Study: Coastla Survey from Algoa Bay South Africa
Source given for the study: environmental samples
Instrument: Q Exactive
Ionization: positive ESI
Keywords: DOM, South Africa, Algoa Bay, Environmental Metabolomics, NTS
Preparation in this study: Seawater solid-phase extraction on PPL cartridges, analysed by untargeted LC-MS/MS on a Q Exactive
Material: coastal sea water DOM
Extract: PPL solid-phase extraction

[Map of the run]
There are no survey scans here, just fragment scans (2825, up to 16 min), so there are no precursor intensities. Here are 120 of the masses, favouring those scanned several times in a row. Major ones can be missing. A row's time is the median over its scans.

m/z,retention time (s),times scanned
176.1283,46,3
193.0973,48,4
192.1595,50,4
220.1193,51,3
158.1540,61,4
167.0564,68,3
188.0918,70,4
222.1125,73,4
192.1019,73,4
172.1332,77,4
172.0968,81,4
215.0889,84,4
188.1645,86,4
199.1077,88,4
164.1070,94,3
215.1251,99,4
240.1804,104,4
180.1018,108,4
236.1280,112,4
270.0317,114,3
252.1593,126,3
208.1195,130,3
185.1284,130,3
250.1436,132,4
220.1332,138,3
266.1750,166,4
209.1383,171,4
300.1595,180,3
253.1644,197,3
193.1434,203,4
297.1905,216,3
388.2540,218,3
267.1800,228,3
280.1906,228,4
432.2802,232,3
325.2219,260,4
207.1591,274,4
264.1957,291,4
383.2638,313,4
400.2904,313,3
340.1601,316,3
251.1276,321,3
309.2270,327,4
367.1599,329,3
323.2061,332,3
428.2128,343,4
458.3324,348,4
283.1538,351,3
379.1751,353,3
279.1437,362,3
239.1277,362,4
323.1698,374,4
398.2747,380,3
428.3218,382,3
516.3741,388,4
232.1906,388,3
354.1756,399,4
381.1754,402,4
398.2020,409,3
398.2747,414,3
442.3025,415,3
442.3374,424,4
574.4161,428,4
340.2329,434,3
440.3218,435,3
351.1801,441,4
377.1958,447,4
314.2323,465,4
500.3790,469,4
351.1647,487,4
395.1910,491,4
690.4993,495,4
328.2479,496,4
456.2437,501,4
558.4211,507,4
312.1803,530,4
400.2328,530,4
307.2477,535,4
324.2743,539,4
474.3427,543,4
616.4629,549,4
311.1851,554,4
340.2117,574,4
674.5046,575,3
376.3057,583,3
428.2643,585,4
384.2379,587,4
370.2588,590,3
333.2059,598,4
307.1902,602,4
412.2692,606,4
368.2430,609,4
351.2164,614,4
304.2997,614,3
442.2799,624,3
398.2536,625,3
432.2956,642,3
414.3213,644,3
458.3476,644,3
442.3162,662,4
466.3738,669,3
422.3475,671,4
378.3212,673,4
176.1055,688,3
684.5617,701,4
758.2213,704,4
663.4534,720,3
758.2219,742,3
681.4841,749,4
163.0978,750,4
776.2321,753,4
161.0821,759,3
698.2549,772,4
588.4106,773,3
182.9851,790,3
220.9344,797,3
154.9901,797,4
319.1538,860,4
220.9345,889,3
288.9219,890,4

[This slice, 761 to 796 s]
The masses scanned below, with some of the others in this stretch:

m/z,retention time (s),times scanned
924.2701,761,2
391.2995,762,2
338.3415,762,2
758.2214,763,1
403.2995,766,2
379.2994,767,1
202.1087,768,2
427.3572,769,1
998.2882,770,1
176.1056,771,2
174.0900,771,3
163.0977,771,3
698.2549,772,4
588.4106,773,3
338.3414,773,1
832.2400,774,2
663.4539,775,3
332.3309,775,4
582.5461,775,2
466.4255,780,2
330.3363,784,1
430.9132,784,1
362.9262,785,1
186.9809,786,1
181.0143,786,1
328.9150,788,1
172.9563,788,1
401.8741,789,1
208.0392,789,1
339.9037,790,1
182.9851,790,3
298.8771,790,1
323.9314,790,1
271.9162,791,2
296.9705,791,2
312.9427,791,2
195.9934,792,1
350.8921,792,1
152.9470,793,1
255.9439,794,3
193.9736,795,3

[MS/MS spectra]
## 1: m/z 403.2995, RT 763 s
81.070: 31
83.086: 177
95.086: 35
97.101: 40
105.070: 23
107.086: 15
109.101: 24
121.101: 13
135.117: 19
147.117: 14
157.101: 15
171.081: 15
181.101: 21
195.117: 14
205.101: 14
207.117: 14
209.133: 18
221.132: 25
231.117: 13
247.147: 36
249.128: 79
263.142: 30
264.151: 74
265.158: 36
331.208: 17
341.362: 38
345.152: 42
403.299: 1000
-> Fragments with one fitting formula: 135.117 C10H15+, 109.101 C8H13+, 107.086 C8H11+, 97.101 C7H13+, 95.086 C7H11+.

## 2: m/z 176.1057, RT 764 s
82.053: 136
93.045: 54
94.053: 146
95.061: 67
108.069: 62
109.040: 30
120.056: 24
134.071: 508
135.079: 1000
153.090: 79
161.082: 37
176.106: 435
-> Fragments with one fitting formula: 134.071 C7H8N3+.

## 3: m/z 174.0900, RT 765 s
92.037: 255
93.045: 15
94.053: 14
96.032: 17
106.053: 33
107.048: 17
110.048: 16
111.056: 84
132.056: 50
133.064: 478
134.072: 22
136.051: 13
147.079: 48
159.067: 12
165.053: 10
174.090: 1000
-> Precursor loses HCN to 147.079. Fragments with one fitting formula: 132.056 C7H6N3+.

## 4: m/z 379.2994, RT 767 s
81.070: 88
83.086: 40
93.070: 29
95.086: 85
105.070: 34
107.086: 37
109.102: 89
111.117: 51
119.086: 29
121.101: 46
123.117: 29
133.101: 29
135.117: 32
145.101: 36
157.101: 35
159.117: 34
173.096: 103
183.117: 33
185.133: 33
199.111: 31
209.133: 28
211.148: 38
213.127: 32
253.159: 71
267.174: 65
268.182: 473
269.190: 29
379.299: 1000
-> Ion formula probably C27H39O+. This spectrum alone may not be enough to confirm it. Estimated probability 0.55.

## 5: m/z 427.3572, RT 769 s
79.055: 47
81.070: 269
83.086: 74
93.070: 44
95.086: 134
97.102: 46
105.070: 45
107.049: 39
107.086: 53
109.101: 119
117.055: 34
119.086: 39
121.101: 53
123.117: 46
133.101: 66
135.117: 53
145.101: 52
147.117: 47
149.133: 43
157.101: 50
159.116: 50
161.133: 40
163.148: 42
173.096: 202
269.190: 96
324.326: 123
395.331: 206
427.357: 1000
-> Fragment formulas: 395.331 C28H43O+, 173.096 C12H13O+, 95.086 C7H11+, 81.070 C6H9+. Ion formula C29H47O2+; adduct and structure open. Estimated probability 0.99.

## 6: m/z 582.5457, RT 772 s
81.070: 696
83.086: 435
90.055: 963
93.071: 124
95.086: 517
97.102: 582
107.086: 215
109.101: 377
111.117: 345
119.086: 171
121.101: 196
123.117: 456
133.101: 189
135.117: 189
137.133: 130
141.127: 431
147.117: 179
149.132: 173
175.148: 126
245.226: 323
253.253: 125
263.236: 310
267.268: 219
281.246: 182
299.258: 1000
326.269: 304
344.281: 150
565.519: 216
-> Ion formula probably C36H72NO4+. This spectrum alone may not be enough to confirm it. Estimated probability 0.71.

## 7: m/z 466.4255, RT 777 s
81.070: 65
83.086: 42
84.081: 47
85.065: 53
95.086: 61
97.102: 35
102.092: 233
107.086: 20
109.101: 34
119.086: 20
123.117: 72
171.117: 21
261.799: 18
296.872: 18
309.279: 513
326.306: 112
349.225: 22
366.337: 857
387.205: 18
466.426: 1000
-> Fragment formulas: 366.337 C23H44NO2+, 326.306 C20H40NO2+, 309.279 C20H37O2+, 102.092 C5H12NO+. C29H56NO3+; most likely C29H55NO3 as [M+H]+. No structure assigned. Estimated probability 0.97. Class: Fatty Acyls.
Ranked candidates for C29H55NO3 [M+H]+: 0.17 CCCCCCCCC=CCCCCCCCC(=O)OCCN1C(C)(C)CC(O)CC1(C)C (in silico) | 0.83 other

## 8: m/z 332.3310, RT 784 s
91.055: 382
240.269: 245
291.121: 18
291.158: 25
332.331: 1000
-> Peaks explained: 240.269 C16H34N+, 91.055 C7H7+. Ion formula C23H42N+; adduct and structure open. Estimated probability 1.00. Class: Benzene and substituted derivatives.

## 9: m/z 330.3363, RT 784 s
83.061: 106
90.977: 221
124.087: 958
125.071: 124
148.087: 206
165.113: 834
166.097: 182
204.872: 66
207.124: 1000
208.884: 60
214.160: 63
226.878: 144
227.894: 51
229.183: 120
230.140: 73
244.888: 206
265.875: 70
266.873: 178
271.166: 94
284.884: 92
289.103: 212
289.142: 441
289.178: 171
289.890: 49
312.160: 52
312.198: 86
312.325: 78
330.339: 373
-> Ion formula probably C20H44NO2+. This spectrum alone may not be enough to confirm it.

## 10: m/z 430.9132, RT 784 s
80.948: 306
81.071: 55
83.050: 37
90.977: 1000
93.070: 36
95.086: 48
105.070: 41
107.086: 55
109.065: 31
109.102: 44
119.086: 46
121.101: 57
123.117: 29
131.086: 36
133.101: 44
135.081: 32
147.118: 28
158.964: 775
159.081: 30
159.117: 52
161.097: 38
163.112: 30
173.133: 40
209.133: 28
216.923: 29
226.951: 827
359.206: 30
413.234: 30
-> Likely salt cluster ion. Estimated probability 0.84.

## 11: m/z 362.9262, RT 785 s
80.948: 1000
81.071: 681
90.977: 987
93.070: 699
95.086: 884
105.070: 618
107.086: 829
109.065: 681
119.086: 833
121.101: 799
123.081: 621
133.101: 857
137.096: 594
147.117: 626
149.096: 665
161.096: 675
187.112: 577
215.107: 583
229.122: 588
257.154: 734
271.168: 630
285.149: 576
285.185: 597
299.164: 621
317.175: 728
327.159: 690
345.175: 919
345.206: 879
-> Likely salt cluster ion. A better scan would help confirm this. Estimated probability 0.78.

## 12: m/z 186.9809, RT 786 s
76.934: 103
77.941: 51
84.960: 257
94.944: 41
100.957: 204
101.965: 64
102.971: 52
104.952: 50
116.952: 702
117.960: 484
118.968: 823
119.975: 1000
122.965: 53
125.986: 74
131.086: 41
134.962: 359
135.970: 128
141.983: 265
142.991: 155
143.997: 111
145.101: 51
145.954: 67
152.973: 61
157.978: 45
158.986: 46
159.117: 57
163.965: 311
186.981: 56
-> Likely inorganic or metal-containing ion. Estimated probability 0.80.

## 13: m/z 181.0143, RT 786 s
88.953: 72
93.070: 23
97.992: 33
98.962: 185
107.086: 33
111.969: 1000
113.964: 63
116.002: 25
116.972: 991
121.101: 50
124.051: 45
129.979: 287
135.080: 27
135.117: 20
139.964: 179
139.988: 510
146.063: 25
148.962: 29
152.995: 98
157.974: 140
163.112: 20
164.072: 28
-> Likely inorganic or metal-containing ion. Estimated probability 0.80.

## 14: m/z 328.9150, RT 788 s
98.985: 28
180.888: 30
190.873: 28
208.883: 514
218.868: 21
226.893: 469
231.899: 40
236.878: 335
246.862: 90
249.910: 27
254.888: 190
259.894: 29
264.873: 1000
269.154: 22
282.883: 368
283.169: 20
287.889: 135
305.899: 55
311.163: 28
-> Likely inorganic or metal-containing ion. Estimated probability 0.80.

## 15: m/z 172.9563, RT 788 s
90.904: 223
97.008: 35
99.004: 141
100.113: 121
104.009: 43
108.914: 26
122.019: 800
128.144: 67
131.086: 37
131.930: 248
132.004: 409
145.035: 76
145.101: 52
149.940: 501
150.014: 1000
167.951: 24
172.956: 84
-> Reads as iron adduct ion (FeC4H6N2Cl+). A better scan would help confirm this. Estimated probability 0.95.

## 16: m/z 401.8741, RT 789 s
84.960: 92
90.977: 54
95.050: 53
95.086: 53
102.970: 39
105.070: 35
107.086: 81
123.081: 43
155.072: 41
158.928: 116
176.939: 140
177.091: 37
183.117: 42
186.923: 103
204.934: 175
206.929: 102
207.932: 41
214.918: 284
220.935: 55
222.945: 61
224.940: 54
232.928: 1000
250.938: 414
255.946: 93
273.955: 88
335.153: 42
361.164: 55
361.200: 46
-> Likely inorganic or metal-containing ion. Estimated probability 0.80.

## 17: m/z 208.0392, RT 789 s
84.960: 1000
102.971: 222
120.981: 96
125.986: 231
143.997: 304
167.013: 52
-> Reads as calcium adduct ion (CaC7H10N3O2+). Estimated probability 0.80.

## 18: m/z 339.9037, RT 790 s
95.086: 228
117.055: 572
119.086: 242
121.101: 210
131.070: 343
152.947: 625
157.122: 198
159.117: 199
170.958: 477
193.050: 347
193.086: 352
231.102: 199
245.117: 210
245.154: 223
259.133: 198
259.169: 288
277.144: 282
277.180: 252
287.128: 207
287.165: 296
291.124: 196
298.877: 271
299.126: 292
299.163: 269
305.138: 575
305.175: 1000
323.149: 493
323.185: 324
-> Likely inorganic or metal-containing ion. A better scan would help confirm this. Estimated probability 0.78.

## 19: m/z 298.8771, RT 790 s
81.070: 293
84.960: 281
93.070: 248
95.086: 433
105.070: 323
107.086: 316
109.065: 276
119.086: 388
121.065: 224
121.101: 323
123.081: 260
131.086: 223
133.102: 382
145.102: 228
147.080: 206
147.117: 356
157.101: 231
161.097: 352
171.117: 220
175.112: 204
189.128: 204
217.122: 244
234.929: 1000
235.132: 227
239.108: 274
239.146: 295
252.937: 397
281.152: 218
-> Likely inorganic or metal-containing ion. A better scan would help confirm this. Estimated probability 0.78.

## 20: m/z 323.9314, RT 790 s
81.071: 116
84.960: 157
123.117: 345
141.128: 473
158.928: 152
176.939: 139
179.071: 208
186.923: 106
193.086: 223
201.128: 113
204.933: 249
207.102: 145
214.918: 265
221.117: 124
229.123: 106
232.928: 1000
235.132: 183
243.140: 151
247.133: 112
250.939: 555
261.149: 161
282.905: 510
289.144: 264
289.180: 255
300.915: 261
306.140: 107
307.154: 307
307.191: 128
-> Likely inorganic or metal-containing ion. A better scan would help confirm this. Estimated probability 0.78.

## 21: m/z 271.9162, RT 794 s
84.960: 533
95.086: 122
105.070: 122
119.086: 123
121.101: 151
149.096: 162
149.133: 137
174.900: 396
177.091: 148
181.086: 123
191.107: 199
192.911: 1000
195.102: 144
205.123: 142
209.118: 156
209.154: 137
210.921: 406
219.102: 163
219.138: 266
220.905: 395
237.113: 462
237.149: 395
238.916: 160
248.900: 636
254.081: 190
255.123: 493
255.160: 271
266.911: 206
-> Unknown.

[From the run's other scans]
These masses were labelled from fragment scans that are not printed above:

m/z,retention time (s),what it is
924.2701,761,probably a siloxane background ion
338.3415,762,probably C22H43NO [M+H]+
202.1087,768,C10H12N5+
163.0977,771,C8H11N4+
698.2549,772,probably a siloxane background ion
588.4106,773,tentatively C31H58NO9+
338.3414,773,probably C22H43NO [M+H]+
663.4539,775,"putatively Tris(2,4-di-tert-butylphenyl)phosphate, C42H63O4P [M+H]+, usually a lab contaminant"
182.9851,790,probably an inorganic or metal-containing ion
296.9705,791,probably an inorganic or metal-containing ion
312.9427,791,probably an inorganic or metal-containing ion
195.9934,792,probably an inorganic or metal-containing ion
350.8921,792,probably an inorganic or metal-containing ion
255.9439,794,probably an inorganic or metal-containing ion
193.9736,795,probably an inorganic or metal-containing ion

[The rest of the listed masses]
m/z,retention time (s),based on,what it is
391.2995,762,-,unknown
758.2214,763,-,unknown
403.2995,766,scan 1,unknown
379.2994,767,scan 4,tentatively C27H39O+
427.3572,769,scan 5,C29H47O2+
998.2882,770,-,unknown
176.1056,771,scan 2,unknown
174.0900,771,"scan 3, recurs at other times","unknown (perhaps background, or a peak's tail)"
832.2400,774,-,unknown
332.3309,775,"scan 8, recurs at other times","C23H42N+ (perhaps background, or a peak's tail)"
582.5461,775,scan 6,tentatively C36H72NO4+
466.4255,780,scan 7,probably C29H55NO3 [M+H]+
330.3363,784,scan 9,tentatively C20H44NO2+
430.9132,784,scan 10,probably a salt cluster ion
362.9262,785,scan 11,probably a salt cluster ion
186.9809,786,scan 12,probably an inorganic or metal-containing ion
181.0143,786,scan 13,probably an inorganic or metal-containing ion
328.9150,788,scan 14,probably an inorganic or metal-containing ion
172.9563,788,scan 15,probably an iron adduct ion
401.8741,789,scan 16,probably an inorganic or metal-containing ion
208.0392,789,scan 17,probably a calcium adduct ion
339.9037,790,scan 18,probably an inorganic or metal-containing ion
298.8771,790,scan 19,probably an inorganic or metal-containing ion
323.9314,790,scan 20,probably an inorganic or metal-containing ion
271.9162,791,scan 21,unknown
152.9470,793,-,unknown